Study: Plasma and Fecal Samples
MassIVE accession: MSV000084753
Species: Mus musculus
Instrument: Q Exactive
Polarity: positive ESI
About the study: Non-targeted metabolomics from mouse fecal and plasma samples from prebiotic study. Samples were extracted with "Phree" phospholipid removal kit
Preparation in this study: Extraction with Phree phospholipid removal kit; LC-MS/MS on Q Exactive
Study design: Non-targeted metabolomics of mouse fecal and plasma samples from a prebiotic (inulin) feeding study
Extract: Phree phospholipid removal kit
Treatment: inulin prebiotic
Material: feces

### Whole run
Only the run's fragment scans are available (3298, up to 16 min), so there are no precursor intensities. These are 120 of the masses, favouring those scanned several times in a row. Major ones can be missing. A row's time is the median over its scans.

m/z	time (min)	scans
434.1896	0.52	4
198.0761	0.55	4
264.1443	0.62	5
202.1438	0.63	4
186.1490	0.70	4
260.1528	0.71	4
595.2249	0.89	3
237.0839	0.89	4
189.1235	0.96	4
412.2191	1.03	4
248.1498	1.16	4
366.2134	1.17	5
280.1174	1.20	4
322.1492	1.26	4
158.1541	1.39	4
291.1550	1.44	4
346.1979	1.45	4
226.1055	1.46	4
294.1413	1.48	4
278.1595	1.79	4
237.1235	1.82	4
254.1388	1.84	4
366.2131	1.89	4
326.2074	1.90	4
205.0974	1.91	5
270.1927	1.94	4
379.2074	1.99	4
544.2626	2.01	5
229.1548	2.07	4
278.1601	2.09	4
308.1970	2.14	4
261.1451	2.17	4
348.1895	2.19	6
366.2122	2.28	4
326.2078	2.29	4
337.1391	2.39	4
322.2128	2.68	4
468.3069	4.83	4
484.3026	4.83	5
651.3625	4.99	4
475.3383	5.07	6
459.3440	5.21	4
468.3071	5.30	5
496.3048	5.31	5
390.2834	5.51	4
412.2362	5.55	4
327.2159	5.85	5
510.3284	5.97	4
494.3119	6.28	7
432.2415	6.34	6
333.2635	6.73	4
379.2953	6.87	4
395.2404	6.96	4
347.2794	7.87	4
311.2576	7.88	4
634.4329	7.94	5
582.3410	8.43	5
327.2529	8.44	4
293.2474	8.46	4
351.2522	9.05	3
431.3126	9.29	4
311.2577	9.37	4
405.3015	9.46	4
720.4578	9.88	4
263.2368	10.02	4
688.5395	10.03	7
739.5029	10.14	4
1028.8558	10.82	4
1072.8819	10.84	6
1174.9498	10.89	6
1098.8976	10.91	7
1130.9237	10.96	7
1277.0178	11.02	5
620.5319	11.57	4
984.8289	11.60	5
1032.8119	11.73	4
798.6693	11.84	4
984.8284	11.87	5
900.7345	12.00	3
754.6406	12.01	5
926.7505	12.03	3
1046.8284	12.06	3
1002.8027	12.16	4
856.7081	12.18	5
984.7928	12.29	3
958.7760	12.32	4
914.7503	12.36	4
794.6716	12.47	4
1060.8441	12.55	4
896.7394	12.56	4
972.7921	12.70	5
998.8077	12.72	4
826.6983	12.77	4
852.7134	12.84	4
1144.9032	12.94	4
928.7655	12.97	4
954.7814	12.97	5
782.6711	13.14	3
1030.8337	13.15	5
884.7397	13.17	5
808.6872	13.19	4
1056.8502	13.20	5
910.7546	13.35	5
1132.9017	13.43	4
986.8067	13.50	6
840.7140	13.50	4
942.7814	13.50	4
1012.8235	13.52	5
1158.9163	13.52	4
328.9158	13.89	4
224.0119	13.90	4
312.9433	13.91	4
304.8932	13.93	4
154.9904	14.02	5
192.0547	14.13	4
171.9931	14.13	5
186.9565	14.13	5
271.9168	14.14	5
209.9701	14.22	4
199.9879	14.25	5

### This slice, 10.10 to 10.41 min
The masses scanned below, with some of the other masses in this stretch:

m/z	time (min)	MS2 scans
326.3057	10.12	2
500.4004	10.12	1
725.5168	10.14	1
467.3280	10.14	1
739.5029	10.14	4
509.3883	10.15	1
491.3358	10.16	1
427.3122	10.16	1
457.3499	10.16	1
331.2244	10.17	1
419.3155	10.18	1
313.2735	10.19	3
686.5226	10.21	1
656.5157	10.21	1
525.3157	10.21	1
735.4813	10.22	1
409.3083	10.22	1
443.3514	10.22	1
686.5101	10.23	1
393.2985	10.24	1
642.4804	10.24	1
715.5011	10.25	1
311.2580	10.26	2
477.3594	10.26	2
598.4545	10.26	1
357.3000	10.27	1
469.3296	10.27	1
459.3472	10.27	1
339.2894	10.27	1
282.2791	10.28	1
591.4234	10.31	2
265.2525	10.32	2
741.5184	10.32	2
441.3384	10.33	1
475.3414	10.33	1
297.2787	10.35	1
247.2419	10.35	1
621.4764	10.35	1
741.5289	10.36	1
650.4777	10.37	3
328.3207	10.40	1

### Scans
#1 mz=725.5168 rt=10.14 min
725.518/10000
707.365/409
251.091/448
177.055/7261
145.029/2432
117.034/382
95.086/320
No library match. Candidate ion formulas, none certain: C39H74NaO10+ 0.18.

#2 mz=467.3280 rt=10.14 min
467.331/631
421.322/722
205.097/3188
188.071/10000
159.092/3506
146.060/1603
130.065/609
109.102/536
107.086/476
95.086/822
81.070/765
C29H43N2O3+; most likely C29H42N2O3 as [M+H]+. No structure assigned.
Peak assignments:
467.331 precursor
421.322 C28H41N2O+ (CH2O2 lost)
205.097 C11H13N2O2+
188.071 C11H10NO2+
159.092 C10H11N2+
146.060 C9H8NO+
130.065 C9H8N+
109.102 C8H13+
107.086 C8H11+
95.086 C7H11+
81.070 C6H9+

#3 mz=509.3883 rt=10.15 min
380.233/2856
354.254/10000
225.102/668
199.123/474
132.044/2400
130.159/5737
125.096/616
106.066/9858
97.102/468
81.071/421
Tentatively CCCCCCCCNC(=O)Nc1ccc(Cc2ccc(NC(=O)NCCCCCCCC)cc2)cc1 (C31H48N4O2, [M+H]+). Likely class: Benzene and substituted derivatives.
Chance of each structure for C31H48N4O2 [M+H]+:
CCCCCCCCNC(=O)Nc1ccc(Cc2ccc(NC(=O)NCCCCCCCC)cc2)cc1 64%
CCCCC(CC)CNC(=O)Nc1ccc(Cc2ccc(NC(=O)NCC(CC)CCCC)cc2)cc1 4%
something else 32%
Peak assignments:
380.233 C23H30N3O2+ (C8H19N lost)
354.254 C22H32N3O+ (C9H17NO lost)
225.102 C14H13N2O+
199.123 C13H15N2+
132.044 C8H6NO+
130.159 C8H20N+
125.096 C8H13O+
106.066 C7H8N+
97.102 C7H13+
81.071 C6H9+

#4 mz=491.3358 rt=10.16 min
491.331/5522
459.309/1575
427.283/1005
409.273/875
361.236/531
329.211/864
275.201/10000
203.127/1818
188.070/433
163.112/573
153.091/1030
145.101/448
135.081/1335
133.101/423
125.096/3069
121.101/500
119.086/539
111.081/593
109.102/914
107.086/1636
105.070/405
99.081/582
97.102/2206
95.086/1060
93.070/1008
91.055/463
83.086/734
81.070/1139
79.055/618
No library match. Candidate ion formulas, none certain: C29H47O6+ 0.85. Under C29H47O6+: peaks explained: 459.309 C28H43O5+, 427.283 C27H39O4+, 409.273 C27H37O3+, 329.211 C21H29O3+, 275.201 C18H27O2+, 203.127 C10H19O4+, 163.112 C11H15O+, 153.091 C9H13O2+, 145.101 C11H13+, 135.081 C9H11O+, 133.101 C10H13+, 125.096 C8H13O+, 121.101 C9H13+, 119.086 C9H11+, 111.081 C7H11O+, 109.102 C8H13+, 107.086 C8H11+, 105.070 C8H9+, 99.081 C6H11O+, 97.102 C7H13+, 95.086 C7H11+, 93.070 C7H9+, 91.055 C7H7+, 83.086 C6H11+, 81.070 C6H9+, 79.055 C6H7+. Precursor loses CH4O to 459.309.

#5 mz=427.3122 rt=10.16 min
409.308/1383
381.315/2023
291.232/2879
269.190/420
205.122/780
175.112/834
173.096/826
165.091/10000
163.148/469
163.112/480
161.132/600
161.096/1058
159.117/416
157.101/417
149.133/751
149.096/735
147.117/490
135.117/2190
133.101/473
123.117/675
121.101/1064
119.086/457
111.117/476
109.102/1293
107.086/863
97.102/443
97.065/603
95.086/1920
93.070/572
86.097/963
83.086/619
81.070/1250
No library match. Formula: undetermined. Low-mass fragments fit 161.132 C12H17+, 149.133 C11H17+, 149.096 C10H13O+, 135.117 C10H15+, 123.117 C9H15+, 121.101 C9H13+, 109.102 C8H13+, 107.086 C8H11+, 97.065 C6H9O+, 95.086 C7H11+, 93.070 C7H9+, 86.097 C5H12N+, 83.086 C6H11+, 81.070 C6H9+.

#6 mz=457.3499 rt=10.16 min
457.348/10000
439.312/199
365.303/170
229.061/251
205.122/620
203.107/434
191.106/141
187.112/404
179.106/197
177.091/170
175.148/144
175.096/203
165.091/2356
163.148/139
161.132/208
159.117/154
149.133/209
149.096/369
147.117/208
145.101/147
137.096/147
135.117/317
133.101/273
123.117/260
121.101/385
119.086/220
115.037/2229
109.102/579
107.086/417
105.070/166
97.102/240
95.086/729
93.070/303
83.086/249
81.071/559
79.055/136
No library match. Formula: undetermined. Low-mass fragments fit 163.148 C12H19+, 161.132 C12H17+, 159.117 C12H15+, 149.133 C11H17+, 149.096 C10H13O+, 147.117 C11H15+, 145.101 C11H13+, 135.117 C10H15+, 133.101 C10H13+, 123.117 C9H15+, 121.101 C9H13+, 119.086 C9H11+, 109.102 C8H13+, 107.086 C8H11+, 105.070 C8H9+, 97.102 C7H13+, 95.086 C7H11+, 93.070 C7H9+, 83.086 C6H11+, 81.071 C6H9+, 79.055 C6H7+.

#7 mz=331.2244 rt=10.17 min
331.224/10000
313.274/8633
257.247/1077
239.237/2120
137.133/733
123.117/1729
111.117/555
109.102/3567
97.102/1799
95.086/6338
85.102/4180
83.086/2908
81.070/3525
Composition C19H32NaO3+; not identified further. This ion alone may not settle the call.
Peak assignments:
331.224 precursor
239.237 C16H31O+ (C3HNaO2 lost)
137.133 C10H17+ (C9H15NaO3 lost)
123.117 C9H15+
111.117 C8H15+
109.102 C8H13+
97.102 C7H13+
95.086 C7H11+
85.102 C6H13+
83.086 C6H11+
81.070 C6H9+

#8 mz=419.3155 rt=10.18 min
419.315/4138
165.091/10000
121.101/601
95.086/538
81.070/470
Composition C26H43O4+; not identified further.
Peak assignments:
419.315 precursor
165.091 C10H13O2+
121.101 C9H13+
95.086 C7H11+
81.070 C6H9+

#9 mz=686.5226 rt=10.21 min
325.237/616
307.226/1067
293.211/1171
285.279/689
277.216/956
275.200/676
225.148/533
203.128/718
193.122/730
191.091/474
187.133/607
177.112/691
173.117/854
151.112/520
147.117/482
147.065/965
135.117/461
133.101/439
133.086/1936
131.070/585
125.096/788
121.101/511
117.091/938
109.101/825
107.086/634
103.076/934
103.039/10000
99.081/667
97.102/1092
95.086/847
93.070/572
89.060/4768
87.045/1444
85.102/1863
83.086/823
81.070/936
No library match. Candidate ion formulas, none certain: C38H72NO9+ 0.16. Low-mass fragments fit 173.117 C9H17O3+, 151.112 C10H15O+, 133.086 C6H13O3+, 131.070 C6H11O3+, 125.096 C8H13O+, 121.101 C9H13+, 117.091 C6H13O2+, 109.101 C8H13+, 107.086 C8H11+, 103.076 C5H11O2+, 103.039 C4H7O3+, 99.081 C6H11O+, 97.102 C7H13+, 95.086 C7H11+, 93.070 C7H9+, 89.060 C4H9O2+, 87.045 C4H7O2+, 85.102 C6H13+, 83.086 C6H11+, 81.070 C6H9+. Possible markers: 133.086 (polyethylene glycol unit), 89.060 (polyethylene glycol unit).

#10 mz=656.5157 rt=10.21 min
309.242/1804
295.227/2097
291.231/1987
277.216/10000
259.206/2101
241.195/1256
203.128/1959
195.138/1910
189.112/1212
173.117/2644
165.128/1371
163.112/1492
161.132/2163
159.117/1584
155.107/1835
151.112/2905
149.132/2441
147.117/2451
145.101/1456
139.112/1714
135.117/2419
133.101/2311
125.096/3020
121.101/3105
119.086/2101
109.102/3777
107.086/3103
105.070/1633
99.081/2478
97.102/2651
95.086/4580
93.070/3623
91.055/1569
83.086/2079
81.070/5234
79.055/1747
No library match. Formula: undetermined. Low-mass fragments fit 173.117 C9H17O3+, 165.128 C11H17O+, 161.132 C12H17+, 159.117 C12H15+, 155.107 C9H15O2+, 151.112 C10H15O+, 149.132 C11H17+, 147.117 C11H15+, 145.101 C11H13+, 139.112 C9H15O+, 135.117 C10H15+, 133.101 C10H13+, 125.096 C8H13O+, 121.101 C9H13+, 119.086 C9H11+, 109.102 C8H13+, 107.086 C8H11+, 105.070 C8H9+, 99.081 C6H11O+, 97.102 C7H13+, 95.086 C7H11+, 93.070 C7H9+, 91.055 C7H7+, 83.086 C6H11+, 81.070 C6H9+, 79.055 C6H7+. Possible markers: 91.055 (benzyl or tropylium).

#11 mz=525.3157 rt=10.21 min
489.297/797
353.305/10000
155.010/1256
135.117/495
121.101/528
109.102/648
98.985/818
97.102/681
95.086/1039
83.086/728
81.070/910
Tentatively the lipid LPG 19:1 (C25H49O9P, [M+H]+).
Peak assignments:
489.297 C25H46O7P+ (2 H2O lost)
353.305 C22H41O3+ (C3H9O6P lost)
155.010 C3H8O5P+
135.117 C10H15+
121.101 C9H13+
109.102 C8H13+
98.985 H4O4P+
97.102 C7H13+
95.086 C7H11+
83.086 C6H11+
81.070 C6H9+

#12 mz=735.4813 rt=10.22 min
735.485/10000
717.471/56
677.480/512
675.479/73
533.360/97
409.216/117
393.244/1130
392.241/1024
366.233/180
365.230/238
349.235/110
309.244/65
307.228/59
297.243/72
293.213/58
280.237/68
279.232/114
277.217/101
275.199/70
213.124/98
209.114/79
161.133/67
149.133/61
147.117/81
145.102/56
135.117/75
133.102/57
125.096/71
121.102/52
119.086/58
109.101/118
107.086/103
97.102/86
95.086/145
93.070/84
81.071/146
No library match. Formula: undetermined. Low-mass fragments fit 161.133 C12H17+, 149.133 C11H17+, 147.117 C11H15+, 135.117 C10H15+, 133.102 C10H13+, 125.096 C8H13O+, 119.086 C9H11+, 109.101 C8H13+, 107.086 C8H11+, 97.102 C7H13+, 95.086 C7H11+, 93.070 C7H9+, 81.071 C6H9+.

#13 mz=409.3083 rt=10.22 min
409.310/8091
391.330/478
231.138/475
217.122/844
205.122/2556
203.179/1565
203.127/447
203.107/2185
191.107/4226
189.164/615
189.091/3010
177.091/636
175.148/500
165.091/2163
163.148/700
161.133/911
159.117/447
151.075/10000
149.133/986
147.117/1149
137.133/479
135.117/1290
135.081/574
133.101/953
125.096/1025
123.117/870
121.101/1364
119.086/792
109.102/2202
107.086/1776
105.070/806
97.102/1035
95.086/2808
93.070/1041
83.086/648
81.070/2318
Composition C28H41O2+; not identified further. Likely class: Prenol lipids.
Chance of each structure for C28H42O3 [M+H-H2O]+:
13'-Hydroxy-gamma-tocotrienol, CC(=CCCC(C)=CCCC(C)=CCCC1(C)CCc2cc(O)c(C)c(C)c2O1)CO 12%
something else 88%
Peak assignments:
409.310 precursor
231.138 C15H19O2+ (C13H22 lost)
217.122 C14H17O2+ (C14H24 lost)
205.122 C13H17O2+
203.179 C15H23+
203.107 C13H15O2+
191.107 C12H15O2+
189.164 C14H21+
189.091 C12H13O2+
177.091 C11H13O2+
175.148 C13H19+
165.091 C10H13O2+
163.148 C12H19+
161.133 C12H17+
159.117 C12H15+
151.075 C9H11O2+
149.133 C11H17+
147.117 C11H15+
137.133 C10H17+
135.117 C10H15+
135.081 C9H11O+
133.101 C10H13+
125.096 C8H13O+
123.117 C9H15+
121.101 C9H13+
119.086 C9H11+
109.102 C8H13+
107.086 C8H11+
105.070 C8H9+
97.102 C7H13+
95.086 C7H11+
93.070 C7H9+
83.086 C6H11+
81.070 C6H9+

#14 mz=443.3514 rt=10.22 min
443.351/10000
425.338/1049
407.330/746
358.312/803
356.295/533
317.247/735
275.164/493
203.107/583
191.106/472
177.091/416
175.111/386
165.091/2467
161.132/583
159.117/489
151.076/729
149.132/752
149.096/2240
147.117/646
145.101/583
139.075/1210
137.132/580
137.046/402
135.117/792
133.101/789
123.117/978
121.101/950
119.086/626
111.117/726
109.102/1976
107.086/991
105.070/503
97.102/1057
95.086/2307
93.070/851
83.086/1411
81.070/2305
Composition C29H47O3+; not identified further. Likely class: Steroids and steroid derivatives.
Peak assignments:
443.351 precursor
407.330 C29H43O+ (2 H2O lost)
317.247 C21H33O2+ (C8H14O lost)
275.164 C17H23O3+ (C12H24 lost)
203.107 C13H15O2+
191.106 C12H15O2+
177.091 C11H13O2+
175.111 C12H15O+
165.091 C10H13O2+
161.132 C12H17+
159.117 C12H15+
151.076 C9H11O2+
149.132 C11H17+
149.096 C10H13O+
147.117 C11H15+
145.101 C11H13+
139.075 C8H11O2+
137.132 C10H17+
135.117 C10H15+
133.101 C10H13+
123.117 C9H15+
121.101 C9H13+
119.086 C9H11+
111.117 C8H15+
109.102 C8H13+
107.086 C8H11+
105.070 C8H9+
97.102 C7H13+
95.086 C7H11+
93.070 C7H9+
83.086 C6H11+
81.070 C6H9+

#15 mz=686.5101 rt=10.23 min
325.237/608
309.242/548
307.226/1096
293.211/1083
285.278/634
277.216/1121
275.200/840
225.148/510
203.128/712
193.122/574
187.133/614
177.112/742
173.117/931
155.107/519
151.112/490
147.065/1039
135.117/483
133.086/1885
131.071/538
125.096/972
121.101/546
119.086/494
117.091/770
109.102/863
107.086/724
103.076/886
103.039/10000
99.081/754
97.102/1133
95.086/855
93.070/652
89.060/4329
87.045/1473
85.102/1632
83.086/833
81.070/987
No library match. Formula: undetermined. Low-mass fragments fit 133.086 C6H13O3+, 131.071 C6H11O3+, 125.096 C8H13O+, 121.101 C9H13+, 117.091 C6H13O2+, 109.102 C8H13+, 107.086 C8H11+, 103.076 C5H11O2+, 103.039 C4H7O3+, 99.081 C6H11O+, 97.102 C7H13+, 95.086 C7H11+, 93.070 C7H9+, 89.060 C4H9O2+, 87.045 C4H7O2+, 85.102 C6H13+, 83.086 C6H11+, 81.070 C6H9+. Possible markers: 133.086 (polyethylene glycol unit), 89.060 (polyethylene glycol unit).

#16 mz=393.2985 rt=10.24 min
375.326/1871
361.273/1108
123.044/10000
C24H41O4+; most likely C24H40O4 as [M+H]+. No structure assigned.
Chance of each structure for C24H40O4 [M+H]+:
COC(=O)CCCCCCCCCCCCCCCCc1cc(O)cc(O)c1 (in silico) 13%
something else 87%
Peak assignments:
361.273 C23H37O3+ (CH4O lost)
123.044 C7H7O2+

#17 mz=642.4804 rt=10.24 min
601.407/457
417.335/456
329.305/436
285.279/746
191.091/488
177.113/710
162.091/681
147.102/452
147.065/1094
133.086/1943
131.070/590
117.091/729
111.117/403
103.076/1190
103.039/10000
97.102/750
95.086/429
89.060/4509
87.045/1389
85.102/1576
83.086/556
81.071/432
Tentatively CCCCCCCCCCCCCCOCCOCCOCCOCCOCCOCCOCCOCCOCC(=O)O or a related isomer (C32H64O11, [M+NH4]+). Likely class: Carboxylic acids and derivatives.
Peak assignments:
329.305 C20H41O3+
285.279 C18H37O2+
191.091 C8H15O5+
177.113 C8H17O4+
162.091 C10H12NO+
147.102 C7H15O3+
147.065 C6H11O4+
133.086 C6H13O3+
131.070 C6H11O3+
117.091 C6H13O2+
111.117 C8H15+
103.076 C5H11O2+
103.039 C4H7O3+
97.102 C7H13+
95.086 C7H11+
89.060 C4H9O2+
87.045 C4H7O2+
85.102 C6H13+
83.086 C6H11+
81.071 C6H9+

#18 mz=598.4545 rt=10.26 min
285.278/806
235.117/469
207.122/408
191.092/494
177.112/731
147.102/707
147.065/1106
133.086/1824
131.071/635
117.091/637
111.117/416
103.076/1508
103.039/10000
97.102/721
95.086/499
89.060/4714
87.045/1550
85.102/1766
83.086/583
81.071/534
[M+NH4]+ of C30H60O10; probably CCCCCCCCCCCCCCOCCOCCOCCOCCOCCOCCOCCOCC(=O)O or a near isomer. Likely class: Carboxylic acids and derivatives.
Peak assignments:
285.278 C18H37O2+
235.117 C10H19O6+
207.122 C9H19O5+
191.092 C8H15O5+
177.112 C8H17O4+
147.102 C7H15O3+
147.065 C6H11O4+
133.086 C6H13O3+
131.071 C6H11O3+
117.091 C6H13O2+
111.117 C8H15+
103.076 C5H11O2+
103.039 C4H7O3+
97.102 C7H13+
95.086 C7H11+
89.060 C4H9O2+
87.045 C4H7O2+
85.102 C6H13+
83.086 C6H11+
81.071 C6H9+

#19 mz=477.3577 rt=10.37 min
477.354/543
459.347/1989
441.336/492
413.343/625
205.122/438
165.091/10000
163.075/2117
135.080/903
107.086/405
Composition C29H49O5+; not identified further. Likely class: Prenol lipids.
Peak assignments:
477.354 precursor
459.347 C29H47O4+ (H2O lost)
441.336 C29H45O3+ (2 H2O lost)
413.343 C28H45O2+ (CH2O2 + H2O lost)
205.122 C13H17O2+
165.091 C10H13O2+
163.075 C10H11O2+
135.080 C9H11O+
107.086 C8H11+

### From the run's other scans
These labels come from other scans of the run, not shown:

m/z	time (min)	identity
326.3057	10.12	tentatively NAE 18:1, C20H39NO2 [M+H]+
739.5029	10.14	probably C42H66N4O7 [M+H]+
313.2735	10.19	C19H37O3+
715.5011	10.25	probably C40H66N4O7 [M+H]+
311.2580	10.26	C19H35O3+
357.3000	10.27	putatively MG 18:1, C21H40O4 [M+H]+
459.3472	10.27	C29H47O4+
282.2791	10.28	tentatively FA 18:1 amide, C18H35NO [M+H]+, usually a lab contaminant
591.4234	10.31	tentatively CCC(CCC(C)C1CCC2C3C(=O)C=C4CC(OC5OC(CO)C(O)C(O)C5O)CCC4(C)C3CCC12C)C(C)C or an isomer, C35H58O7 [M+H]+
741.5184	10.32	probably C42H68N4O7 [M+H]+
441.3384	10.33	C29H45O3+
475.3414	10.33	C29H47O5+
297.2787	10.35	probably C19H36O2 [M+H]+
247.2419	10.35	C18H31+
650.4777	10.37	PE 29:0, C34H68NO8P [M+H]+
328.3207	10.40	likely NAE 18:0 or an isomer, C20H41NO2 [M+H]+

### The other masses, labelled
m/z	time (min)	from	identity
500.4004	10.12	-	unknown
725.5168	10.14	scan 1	unknown
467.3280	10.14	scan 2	probably C29H42N2O3 [M+H]+
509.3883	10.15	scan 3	tentatively CCCCCCCCNC(=O)Nc1ccc(Cc2ccc(NC(=O)NCCCCCCCC)cc2)cc1, C31H48N4O2 [M+H]+, usually a lab contaminant
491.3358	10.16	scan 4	unknown
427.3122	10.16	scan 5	unknown
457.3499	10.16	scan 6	unknown
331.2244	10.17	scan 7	probably C19H32NaO3+
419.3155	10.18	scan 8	C26H43O4+
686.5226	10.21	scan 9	unknown
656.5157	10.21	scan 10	unknown
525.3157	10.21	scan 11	tentatively LPG 19:1, C25H49O9P [M+H]+
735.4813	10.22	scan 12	unknown
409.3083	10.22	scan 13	C28H41O2+
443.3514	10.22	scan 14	C29H47O3+
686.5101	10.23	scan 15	unknown
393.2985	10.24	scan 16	probably C24H40O4 [M+H]+
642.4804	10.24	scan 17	tentatively CCCCCCCCCCCCCCOCCOCCOCCOCCOCCOCCOCCOCCOCC(=O)O or an isomer, C32H64O11 [M+NH4]+, usually a lab contaminant
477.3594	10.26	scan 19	C29H49O5+
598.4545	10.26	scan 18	likely CCCCCCCCCCCCCCOCCOCCOCCOCCOCCOCCOCCOCC(=O)O or an isomer, C30H60O10 [M+NH4]+, usually a lab contaminant
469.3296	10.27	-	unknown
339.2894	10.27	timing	probably [M+H-H2O]+ of the molecule that gives 357.3000 (putatively MG 18:1)
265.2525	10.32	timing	probably [M+H-NH3]+ of the molecule that gives 282.2791 (tentatively FA 18:1 amide), usually a lab contaminant
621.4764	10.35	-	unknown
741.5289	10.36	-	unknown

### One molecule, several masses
- At 10.27 min, 2 masses probably come from one molecule, putatively MG 18:1 (C21H40O4): 357.3000 [M+H]+ and 339.2894 [M+H-H2O]+.
- At 10.28 min, 2 masses probably come from one molecule, tentatively FA 18:1 amide (C18H35NO), usually a lab contaminant: 282.2791 [M+H]+ and 265.2525 [M+H-NH3]+.